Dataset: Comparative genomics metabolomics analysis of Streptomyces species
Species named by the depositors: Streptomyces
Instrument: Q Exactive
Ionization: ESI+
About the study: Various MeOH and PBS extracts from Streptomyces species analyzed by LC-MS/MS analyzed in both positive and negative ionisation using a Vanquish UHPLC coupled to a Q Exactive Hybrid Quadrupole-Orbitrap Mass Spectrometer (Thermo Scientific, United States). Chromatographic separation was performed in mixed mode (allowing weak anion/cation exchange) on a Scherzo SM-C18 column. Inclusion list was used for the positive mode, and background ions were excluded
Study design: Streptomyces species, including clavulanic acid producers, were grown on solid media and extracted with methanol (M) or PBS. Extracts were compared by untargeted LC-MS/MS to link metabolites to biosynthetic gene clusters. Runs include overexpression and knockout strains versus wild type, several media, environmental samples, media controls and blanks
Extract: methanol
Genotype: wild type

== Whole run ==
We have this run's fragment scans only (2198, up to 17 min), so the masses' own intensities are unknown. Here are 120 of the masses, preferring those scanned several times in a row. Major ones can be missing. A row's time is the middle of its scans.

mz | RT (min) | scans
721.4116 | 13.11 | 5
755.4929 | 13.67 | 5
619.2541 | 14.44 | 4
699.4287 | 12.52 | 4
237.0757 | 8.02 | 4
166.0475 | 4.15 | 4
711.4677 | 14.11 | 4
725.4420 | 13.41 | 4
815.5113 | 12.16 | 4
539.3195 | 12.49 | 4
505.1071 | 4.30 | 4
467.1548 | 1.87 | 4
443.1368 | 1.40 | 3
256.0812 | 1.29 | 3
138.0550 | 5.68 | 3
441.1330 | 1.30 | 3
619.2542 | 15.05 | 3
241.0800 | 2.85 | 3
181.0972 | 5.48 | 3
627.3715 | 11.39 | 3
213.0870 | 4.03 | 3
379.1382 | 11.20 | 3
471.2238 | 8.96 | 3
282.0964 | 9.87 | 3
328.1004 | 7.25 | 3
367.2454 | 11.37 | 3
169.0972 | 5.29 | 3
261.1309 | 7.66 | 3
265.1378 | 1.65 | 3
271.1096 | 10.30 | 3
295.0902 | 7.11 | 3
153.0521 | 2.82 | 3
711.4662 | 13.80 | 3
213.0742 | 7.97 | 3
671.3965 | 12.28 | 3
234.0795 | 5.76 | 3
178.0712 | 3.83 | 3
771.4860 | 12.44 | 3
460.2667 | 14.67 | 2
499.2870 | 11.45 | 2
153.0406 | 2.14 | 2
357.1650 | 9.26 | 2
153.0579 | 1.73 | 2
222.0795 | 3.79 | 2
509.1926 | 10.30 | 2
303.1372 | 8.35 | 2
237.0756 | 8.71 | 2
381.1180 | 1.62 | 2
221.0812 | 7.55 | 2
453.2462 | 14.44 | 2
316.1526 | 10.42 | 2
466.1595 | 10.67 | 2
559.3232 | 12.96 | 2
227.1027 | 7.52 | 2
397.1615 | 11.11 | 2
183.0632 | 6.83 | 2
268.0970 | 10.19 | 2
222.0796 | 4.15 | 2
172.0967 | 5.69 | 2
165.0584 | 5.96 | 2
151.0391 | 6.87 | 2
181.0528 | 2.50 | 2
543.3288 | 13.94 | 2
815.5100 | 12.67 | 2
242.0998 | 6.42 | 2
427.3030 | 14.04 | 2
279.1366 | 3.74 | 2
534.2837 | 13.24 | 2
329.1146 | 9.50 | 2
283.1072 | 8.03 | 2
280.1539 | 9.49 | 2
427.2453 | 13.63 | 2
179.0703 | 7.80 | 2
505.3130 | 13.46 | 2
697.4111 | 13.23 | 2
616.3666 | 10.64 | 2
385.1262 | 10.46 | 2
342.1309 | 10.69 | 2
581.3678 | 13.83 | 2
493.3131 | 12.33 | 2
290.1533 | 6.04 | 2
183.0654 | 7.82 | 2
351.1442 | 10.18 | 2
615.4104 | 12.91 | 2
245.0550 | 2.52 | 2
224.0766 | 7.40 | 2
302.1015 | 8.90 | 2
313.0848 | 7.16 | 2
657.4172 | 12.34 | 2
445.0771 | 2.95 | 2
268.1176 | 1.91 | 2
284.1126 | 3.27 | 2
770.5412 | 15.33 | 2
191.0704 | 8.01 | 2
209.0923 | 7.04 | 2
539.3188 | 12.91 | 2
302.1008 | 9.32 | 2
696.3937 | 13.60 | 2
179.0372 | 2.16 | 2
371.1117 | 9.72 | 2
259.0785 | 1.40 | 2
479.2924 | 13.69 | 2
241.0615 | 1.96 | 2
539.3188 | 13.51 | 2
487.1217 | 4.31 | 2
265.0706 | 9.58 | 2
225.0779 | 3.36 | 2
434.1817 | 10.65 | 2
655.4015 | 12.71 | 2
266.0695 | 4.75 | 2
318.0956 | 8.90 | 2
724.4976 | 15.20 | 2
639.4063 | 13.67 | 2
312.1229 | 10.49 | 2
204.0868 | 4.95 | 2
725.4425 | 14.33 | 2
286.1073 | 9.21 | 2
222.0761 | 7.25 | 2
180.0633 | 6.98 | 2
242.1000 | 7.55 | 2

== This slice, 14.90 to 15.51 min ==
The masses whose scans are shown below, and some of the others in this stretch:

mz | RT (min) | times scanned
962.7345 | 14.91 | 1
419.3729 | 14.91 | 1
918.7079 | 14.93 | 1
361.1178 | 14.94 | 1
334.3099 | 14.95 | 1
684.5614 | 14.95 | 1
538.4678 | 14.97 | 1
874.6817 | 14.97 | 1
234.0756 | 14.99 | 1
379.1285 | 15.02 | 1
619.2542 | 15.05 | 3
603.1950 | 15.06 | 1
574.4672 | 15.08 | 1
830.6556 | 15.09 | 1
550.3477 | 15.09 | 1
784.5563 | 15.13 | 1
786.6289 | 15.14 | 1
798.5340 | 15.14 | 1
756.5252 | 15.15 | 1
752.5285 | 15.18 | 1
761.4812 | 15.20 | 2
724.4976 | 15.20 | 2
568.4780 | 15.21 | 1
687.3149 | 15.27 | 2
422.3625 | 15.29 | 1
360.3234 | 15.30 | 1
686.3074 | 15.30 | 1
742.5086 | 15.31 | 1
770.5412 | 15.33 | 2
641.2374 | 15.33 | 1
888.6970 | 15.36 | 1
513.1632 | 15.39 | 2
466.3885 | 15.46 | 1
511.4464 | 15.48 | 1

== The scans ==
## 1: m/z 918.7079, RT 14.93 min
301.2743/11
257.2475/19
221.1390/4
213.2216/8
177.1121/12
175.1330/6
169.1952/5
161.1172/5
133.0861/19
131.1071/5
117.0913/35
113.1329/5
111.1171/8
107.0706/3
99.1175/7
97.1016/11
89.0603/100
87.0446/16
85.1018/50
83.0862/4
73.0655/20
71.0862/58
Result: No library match. Formula: undetermined. Low-mass fragments fit 169.1952 C12H25+, 133.0861 C6H13O3+, 131.1071 C7H15O2+, 117.0913 C6H13O2+, 113.1329 C8H17+, 111.1171 C8H15+, 99.1175 C7H15+, 97.1016 C7H13+, 89.0603 C4H9O2+, 87.0446 C4H7O2+, 85.1018 C6H13+, 73.0655 C4H9O+, 71.0862 C5H11+. Often a marker: 133.0861 (polyethylene glycol unit), 89.0603 (polyethylene glycol unit); isomers are possible.

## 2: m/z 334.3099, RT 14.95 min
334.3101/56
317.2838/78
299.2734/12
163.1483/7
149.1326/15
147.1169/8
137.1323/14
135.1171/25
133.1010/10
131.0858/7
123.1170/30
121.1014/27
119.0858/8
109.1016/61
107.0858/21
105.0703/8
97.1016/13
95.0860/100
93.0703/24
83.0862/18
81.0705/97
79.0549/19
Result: Ion formula C22H40NO+; adduct and structure open.
Peaks: 79.0549 C6H7+; 81.0705 C6H9+; 83.0862 C6H11+; 93.0703 C7H9+; 95.0860 C7H11+; 97.1016 C7H13+; 105.0703 C8H9+; 107.0858 C8H11+; 109.1016 C8H13+; 119.0858 C9H11+; 121.1014 C9H13+; 123.1170 C9H15+; 131.0858 C10H11+; 133.1010 C10H13+; 135.1171 C10H15+ loss of C12H25NO; 137.1323 C10H17+ loss of C12H23NO; 147.1169 C11H15+ loss of C11H25NO; 149.1326 C11H17+ loss of C11H23NO; 163.1483 C12H19+ loss of C10H21NO; 299.2734 C22H35+ loss of H2O + NH3; 317.2838 C22H37O+ loss of NH3; 334.3101 precursor

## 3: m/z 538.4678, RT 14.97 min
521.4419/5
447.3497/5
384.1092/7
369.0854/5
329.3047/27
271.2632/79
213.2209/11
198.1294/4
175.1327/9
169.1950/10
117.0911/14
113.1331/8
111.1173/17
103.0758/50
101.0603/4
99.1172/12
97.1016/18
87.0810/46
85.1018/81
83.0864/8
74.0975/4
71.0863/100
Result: Ion C29H64NO7+, likely [M+NH4]+ of C29H60O7; structure open.
Peaks: 71.0863 C5H11+; 83.0864 C6H11+; 85.1018 C6H13+; 87.0810 C5H11O+; 97.1016 C7H13+; 99.1172 C7H15+; 101.0603 C5H9O2+; 103.0758 C5H11O2+; 111.1173 C8H15+; 113.1331 C8H17+; 117.0911 C6H13O2+; 169.1950 C12H25+; 175.1327 C9H19O3+; 213.2209 C14H29O+; 271.2632 C17H35O2+; 521.4419 C29H61O7+ loss of NH3

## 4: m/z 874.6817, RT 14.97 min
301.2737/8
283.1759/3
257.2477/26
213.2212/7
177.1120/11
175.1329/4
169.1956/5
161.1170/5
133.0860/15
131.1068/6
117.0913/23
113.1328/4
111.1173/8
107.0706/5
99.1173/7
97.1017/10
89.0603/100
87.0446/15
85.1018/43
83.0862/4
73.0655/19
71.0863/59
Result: Ion C45H96NO14+, likely [M+NH4]+ of C45H92O14; structure open.
Peaks: 71.0863 C5H11+; 73.0655 C4H9O+; 85.1018 C6H13+; 87.0446 C4H7O2+; 89.0603 C4H9O2+; 97.1017 C7H13+; 99.1173 C7H15+; 107.0706 C4H11O3+; 111.1173 C8H15+; 117.0913 C6H13O2+; 131.1068 C7H15O2+; 133.0860 C6H13O3+; 161.1170 C8H17O3+; 169.1956 C12H25+; 177.1120 C8H17O4+; 213.2212 C14H29O+; 257.2477 C16H33O2+; 301.2737 C18H37O3+

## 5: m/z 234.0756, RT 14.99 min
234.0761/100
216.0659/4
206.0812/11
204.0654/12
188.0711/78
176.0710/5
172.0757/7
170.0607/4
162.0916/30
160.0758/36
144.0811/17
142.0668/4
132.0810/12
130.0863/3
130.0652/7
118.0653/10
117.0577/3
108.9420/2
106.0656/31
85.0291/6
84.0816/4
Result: Ion formula C12H12NO4+; adduct and structure open.
Peaks: 85.0291 C4H5O2+ loss of C8H7NO2; 106.0656 C7H8N+ loss of C5H4O4; 118.0653 C8H8N+ loss of C4H4O4; 130.0652 C9H8N+ loss of C3H4O4; 132.0810 C9H10N+ loss of C3H2O4; 144.0811 C10H10N+ loss of C2H2O4; 160.0758 C10H10NO+ loss of C2H2O3; 162.0916 C10H12NO+ loss of C2O3; 170.0607 C11H8NO+ loss of CH2O2 + H2O; 172.0757 C11H10NO+ loss of CH2O3; 176.0710 C10H10NO2+ loss of C2H2O2; 188.0711 C11H10NO2+ loss of CH2O2; 204.0654 C11H10NO3+ loss of CH2O; 206.0812 C11H12NO3+ loss of CO; 216.0659 C12H10NO3+ loss of H2O; 234.0761 precursor

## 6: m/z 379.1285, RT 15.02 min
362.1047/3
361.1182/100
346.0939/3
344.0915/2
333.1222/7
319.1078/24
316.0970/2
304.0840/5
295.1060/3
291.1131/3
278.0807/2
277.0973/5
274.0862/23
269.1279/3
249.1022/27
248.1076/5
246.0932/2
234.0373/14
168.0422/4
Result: Ion C21H19N2O5+, likely [M+H]+ of C21H18N2O5; structure open.
Peaks: 248.1076 C17H14NO+ loss of C4H5NO4; 249.1022 C16H13N2O+ loss of C5H6O4; 274.0862 C18H12NO2+ loss of C3H7NO3; 277.0973 C17H13N2O2+ loss of C4H6O3; 319.1078 C19H15N2O3+ loss of C2H4O2; 361.1182 C21H17N2O4+ loss of H2O

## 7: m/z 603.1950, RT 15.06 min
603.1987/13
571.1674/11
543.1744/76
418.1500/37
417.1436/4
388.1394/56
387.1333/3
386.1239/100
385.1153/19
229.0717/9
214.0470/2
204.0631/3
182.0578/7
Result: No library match. Formula candidates: C30H32N2NaO10+ 0.34. Losses from the precursor: C2H4O2 to 543.1744.

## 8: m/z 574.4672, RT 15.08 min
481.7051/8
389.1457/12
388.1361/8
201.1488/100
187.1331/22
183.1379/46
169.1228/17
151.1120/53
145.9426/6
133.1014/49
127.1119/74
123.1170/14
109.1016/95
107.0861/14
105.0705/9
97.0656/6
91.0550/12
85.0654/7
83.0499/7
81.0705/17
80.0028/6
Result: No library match. Formula candidates: C32H64NO7+ 0.83. Assuming C32H64NO7+: assigned ions: 201.1488 C11H21O3+, 187.1331 C10H19O3+, 183.1379 C11H19O2+, 169.1228 C10H17O2+, 151.1120 C10H15O+, 133.1014 C10H13+, 127.1119 C8H15O+, 123.1170 C9H15+, 109.1016 C8H13+, 107.0861 C8H11+, 105.0705 C8H9+, 97.0656 C6H9O+, 91.0550 C7H7+, 85.0654 C5H9O+, 83.0499 C5H7O+, 81.0705 C6H9+.

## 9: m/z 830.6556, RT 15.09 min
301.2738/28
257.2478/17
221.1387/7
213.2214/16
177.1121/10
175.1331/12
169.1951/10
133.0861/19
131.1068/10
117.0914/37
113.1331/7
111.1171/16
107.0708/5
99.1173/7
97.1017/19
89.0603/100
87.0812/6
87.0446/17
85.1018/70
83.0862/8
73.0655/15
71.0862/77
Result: Ion C43H92NO13+, likely [M+NH4]+ of C43H88O13; structure open. Likely class: Organooxygen compounds.
Peaks: 71.0862 C5H11+; 73.0655 C4H9O+; 83.0862 C6H11+; 85.1018 C6H13+; 87.0446 C4H7O2+; 87.0812 C5H11O+; 89.0603 C4H9O2+; 97.1017 C7H13+; 99.1173 C7H15+; 107.0708 C4H11O3+; 111.1171 C8H15+; 113.1331 C8H17+; 117.0914 C6H13O2+; 131.1068 C7H15O2+; 133.0861 C6H13O3+; 169.1951 C12H25+; 175.1331 C9H19O3+; 177.1121 C8H17O4+; 213.2214 C14H29O+; 221.1387 C10H21O5+; 257.2478 C16H33O2+; 301.2738 C18H37O3+

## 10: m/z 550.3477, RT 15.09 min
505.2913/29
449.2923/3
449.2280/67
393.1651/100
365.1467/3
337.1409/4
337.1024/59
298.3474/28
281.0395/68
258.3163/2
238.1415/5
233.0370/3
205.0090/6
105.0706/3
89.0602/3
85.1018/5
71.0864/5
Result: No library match. Formula: undetermined. Losses from the precursor: C2H7N to 505.2913. Low-mass fragments fit 85.1018 C6H13+.

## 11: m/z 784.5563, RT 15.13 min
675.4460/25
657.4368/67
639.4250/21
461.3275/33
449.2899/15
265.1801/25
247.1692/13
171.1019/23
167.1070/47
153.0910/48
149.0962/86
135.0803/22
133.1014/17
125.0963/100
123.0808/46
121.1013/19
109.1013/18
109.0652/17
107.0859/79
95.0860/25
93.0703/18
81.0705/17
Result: Ion C43H78NO11+, likely [M+NH4]+ of C43H74O11; structure open.
Peaks: 81.0705 C6H9+; 93.0703 C7H9+; 95.0860 C7H11+; 107.0859 C8H11+; 109.0652 C7H9O+; 109.1013 C8H13+; 121.1013 C9H13+; 123.0808 C8H11O+; 125.0963 C8H13O+; 133.1014 C10H13+; 135.0803 C9H11O+; 149.0962 C10H13O+; 153.0910 C9H13O2+; 167.1070 C10H15O2+; 171.1019 C9H15O3+; 247.1692 C16H23O2+; 265.1801 C16H25O3+; 449.2899 C26H41O6+; 461.3275 C28H45O5+

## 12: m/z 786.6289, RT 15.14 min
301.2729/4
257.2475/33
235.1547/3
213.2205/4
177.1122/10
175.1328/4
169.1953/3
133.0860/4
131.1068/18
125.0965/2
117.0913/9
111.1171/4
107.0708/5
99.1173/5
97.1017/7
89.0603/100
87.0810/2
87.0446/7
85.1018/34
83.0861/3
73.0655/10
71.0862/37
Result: Ion C41H88NO12+, likely [M+NH4]+ of C41H84O12; structure open. Likely class: Organooxygen compounds.
Peaks: 71.0862 C5H11+; 73.0655 C4H9O+; 85.1018 C6H13+; 87.0446 C4H7O2+; 97.1017 C7H13+; 99.1173 C7H15+; 107.0708 C4H11O3+; 111.1171 C8H15+; 117.0913 C6H13O2+; 131.1068 C7H15O2+; 175.1328 C9H19O3+; 257.2475 C16H33O2+
Candidates for C41H84O12 [M+NH4]+, with the chance of each: CCCCCCCCCCCCOCCOCCOCCOCCOCCOCCOCCOCCOCCOCCOCCOCCCCCCC: 0.45; CCCCCCCCCCCCCCCCOCCOCCOCCOCCOCCOCCOCCOCCOCCOCCOCCOC(C)C: 0.10; something else: 0.45

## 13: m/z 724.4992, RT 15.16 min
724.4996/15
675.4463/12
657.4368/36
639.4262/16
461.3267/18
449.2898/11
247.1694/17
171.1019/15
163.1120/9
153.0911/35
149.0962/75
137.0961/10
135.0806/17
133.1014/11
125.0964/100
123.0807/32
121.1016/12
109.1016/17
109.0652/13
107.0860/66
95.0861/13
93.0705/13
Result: Ion C40H70NO10+, likely [M+NH4]+ of C40H66O10; structure open.
Peaks: 93.0705 C7H9+; 95.0861 C7H11+; 107.0860 C8H11+; 109.0652 C7H9O+; 109.1016 C8H13+; 121.1016 C9H13+; 123.0807 C8H11O+; 125.0964 C8H13O+; 133.1014 C10H13+; 135.0806 C9H11O+; 137.0961 C9H13O+; 149.0962 C10H13O+; 153.0911 C9H13O2+; 163.1120 C11H15O+; 171.1019 C9H15O3+; 247.1694 C16H23O2+; 449.2898 C26H41O6+; 461.3267 C28H45O5+; 639.4262 C39H59O7+; 657.4368 C39H61O8+; 675.4463 C39H63O9+; 724.4996 precursor
Candidates for C40H66O10 [M+NH4]+, with the chance of each: COC1CC(CC2CCC(C)C(C(C)C(=O)O)O2)OC2(OC(C)(C3CCC(C)(C4OC(C5OC(C=O)C(C)CC5C)CC4C)O3)CC2C)C1C: 0.45; something else: 0.55

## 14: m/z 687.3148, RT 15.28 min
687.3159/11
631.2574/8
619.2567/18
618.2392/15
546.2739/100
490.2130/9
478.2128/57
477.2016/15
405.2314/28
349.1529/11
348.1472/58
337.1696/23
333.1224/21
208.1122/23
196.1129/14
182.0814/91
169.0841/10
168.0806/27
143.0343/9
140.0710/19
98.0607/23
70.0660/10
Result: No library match. Formula: undetermined. Low-mass fragments fit 143.0343 C6H7O4+, 140.0710 C7H10NO2+, 98.0607 C5H8NO+.

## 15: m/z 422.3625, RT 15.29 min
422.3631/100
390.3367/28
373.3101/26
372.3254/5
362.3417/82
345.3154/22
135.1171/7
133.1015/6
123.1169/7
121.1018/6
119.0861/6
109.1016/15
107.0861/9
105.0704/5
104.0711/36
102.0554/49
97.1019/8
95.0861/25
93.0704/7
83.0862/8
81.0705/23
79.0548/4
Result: Ion formula C26H48NO3+; adduct and structure open.
Peaks: 79.0548 C6H7+; 81.0705 C6H9+; 83.0862 C6H11+; 93.0704 C7H9+; 95.0861 C7H11+; 97.1019 C7H13+; 102.0554 C4H8NO2+; 104.0711 C4H10NO2+; 105.0704 C8H9+; 107.0861 C8H11+; 109.1016 C8H13+; 119.0861 C9H11+; 121.1018 C9H13+; 123.1169 C9H15+; 133.1015 C10H13+; 135.1171 C10H15+; 345.3154 C24H41O+ loss of C2H7NO2; 362.3417 C24H44NO+ loss of C2H4O2; 373.3101 C25H41O2+; 390.3367 C25H44NO2+ loss of CH4O; 422.3631 precursor

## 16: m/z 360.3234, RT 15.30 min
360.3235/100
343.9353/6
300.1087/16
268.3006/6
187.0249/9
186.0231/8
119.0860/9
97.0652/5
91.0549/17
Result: Ion formula C22H43NNaO+; adduct and structure open. Another ion of the same compound would help confirm this.

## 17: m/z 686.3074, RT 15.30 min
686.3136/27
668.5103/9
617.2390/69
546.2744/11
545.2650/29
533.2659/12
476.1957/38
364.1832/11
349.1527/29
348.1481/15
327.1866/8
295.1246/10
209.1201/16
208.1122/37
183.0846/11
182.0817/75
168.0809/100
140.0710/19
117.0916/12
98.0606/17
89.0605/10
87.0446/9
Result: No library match. Formula candidates: C38H44N3O9+ 0.14. Low-mass fragments fit 140.0710 C7H10NO2+, 117.0916 C6H13O2+, 98.0606 C5H8NO+, 89.0605 C4H9O2+, 87.0446 C4H7O2+.

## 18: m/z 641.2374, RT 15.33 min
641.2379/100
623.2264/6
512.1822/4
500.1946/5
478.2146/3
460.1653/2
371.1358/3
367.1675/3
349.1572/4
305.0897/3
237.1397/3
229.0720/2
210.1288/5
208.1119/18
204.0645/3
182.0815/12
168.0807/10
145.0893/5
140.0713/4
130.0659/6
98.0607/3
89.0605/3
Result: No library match. Formula: undetermined. Low-mass fragments fit 140.0713 C7H10NO2+, 130.0659 C9H8N+, 98.0607 C5H8NO+. Often a marker: 130.0659 (indole methylene); isomers are possible.

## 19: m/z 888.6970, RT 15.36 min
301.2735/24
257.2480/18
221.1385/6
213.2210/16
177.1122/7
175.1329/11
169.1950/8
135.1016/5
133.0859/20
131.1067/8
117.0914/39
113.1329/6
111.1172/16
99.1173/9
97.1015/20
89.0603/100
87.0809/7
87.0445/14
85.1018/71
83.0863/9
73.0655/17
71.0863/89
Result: Ion C46H98NO14+, likely [M+NH4]+ of C46H94O14; structure open.
Peaks: 71.0863 C5H11+; 73.0655 C4H9O+; 83.0863 C6H11+; 85.1018 C6H13+; 87.0445 C4H7O2+; 87.0809 C5H11O+; 89.0603 C4H9O2+; 97.1015 C7H13+; 99.1173 C7H15+; 111.1172 C8H15+; 113.1329 C8H17+; 117.0914 C6H13O2+; 131.1067 C7H15O2+; 133.0859 C6H13O3+; 135.1016 C6H15O3+; 169.1950 C12H25+; 175.1329 C9H19O3+; 177.1122 C8H17O4+; 213.2210 C14H29O+; 221.1385 C10H21O5+; 257.2480 C16H33O2+; 301.2735 C18H37O3+

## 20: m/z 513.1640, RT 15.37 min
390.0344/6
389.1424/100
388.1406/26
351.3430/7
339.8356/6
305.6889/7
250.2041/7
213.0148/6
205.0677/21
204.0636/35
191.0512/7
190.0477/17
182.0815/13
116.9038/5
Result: Ion formula probably C27H26N2NaO7+. Another ion of the same compound would help confirm this.

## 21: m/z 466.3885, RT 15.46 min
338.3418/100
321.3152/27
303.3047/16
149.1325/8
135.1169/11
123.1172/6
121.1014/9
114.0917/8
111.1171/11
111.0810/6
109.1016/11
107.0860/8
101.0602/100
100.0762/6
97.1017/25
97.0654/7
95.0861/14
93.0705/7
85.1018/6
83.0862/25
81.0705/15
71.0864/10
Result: Ion formula probably C28H52NO4+.
Peaks: 71.0864 C5H11+; 81.0705 C6H9+; 83.0862 C6H11+; 85.1018 C6H13+; 93.0705 C7H9+; 95.0861 C7H11+; 97.0654 C6H9O+; 97.1017 C7H13+; 100.0762 C5H10NO+; 101.0602 C5H9O2+; 107.0860 C8H11+; 109.1016 C8H13+; 111.0810 C7H11O+; 111.1171 C8H15+; 114.0917 C6H12NO+; 121.1014 C9H13+; 123.1172 C9H15+; 135.1169 C10H15+; 149.1325 C11H17+; 303.3047 C22H39+ loss of C6H13NO4; 321.3152 C22H41O+ loss of C6H11NO3; 338.3418 C22H44NO+ loss of C6H8O3

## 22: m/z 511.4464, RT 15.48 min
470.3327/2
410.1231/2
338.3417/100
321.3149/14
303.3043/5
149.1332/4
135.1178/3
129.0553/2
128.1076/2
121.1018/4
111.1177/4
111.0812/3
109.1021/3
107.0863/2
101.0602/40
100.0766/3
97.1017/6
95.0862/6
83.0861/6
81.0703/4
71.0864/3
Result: Ion formula probably C30H59N2O4+.
Peaks: 81.0703 C6H9+; 83.0861 C6H11+; 95.0862 C7H11+; 97.1017 C7H13+; 101.0602 C5H9O2+; 321.3149 C22H41O+ loss of C8H18N2O3; 338.3417 C22H44NO+ loss of C8H15NO3

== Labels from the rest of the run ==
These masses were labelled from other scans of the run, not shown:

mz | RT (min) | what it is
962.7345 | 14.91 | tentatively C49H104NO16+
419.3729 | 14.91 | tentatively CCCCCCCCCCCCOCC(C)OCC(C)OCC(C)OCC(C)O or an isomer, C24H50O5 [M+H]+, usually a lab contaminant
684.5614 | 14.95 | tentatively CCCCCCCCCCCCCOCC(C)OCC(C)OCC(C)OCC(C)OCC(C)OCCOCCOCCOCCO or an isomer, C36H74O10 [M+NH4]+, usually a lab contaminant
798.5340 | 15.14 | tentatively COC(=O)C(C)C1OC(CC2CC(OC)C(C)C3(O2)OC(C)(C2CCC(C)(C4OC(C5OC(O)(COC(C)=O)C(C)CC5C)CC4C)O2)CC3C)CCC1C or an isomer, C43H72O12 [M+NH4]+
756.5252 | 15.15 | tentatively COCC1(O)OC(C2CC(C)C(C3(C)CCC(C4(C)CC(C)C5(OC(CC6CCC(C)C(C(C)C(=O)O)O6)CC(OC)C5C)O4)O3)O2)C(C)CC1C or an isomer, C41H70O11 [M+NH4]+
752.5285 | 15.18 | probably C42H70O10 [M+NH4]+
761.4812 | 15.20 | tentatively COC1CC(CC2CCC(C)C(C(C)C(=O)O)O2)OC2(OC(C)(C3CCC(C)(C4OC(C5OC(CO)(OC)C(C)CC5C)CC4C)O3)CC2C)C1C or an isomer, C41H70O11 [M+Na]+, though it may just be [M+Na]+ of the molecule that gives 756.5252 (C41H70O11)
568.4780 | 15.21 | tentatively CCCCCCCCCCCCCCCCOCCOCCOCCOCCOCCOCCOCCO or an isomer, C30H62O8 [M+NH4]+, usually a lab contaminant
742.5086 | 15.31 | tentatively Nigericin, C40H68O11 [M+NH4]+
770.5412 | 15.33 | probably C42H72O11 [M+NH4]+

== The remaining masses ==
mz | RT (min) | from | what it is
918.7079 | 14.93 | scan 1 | not assigned
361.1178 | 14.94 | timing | probably [M+H-H2O]+ of the molecule that gives 379.1285 (C21H18N2O5)
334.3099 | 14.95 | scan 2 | C22H40NO+
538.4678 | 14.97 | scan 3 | probably C29H60O7 [M+NH4]+
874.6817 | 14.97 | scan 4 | probably C45H92O14 [M+NH4]+
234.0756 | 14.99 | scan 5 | C12H12NO4+
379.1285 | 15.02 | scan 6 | probably C21H18N2O5 [M+H]+
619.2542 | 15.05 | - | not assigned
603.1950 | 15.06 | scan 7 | not assigned
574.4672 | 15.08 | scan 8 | not assigned
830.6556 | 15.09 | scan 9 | probably C43H88O13 [M+NH4]+
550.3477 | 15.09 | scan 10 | not assigned
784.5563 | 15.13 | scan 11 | probably C43H74O11 [M+NH4]+
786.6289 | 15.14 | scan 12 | probably C41H84O12 [M+NH4]+
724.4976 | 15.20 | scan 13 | probably C40H66O10 [M+NH4]+
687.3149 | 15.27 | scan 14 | not assigned
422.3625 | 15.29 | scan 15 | C26H48NO3+
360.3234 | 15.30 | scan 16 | probably C22H43NNaO+
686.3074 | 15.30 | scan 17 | not assigned
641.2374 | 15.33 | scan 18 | not assigned
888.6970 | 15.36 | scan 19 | probably C46H94O14 [M+NH4]+
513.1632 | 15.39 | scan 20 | tentatively C27H26N2NaO7+
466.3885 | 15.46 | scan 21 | tentatively C28H52NO4+
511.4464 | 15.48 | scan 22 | tentatively C30H59N2O4+

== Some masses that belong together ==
- At 15.02 min, 2 masses probably come from one molecule, C21H18N2O5: 379.1285 [M+H]+ and 361.1178 [M+H-H2O]+.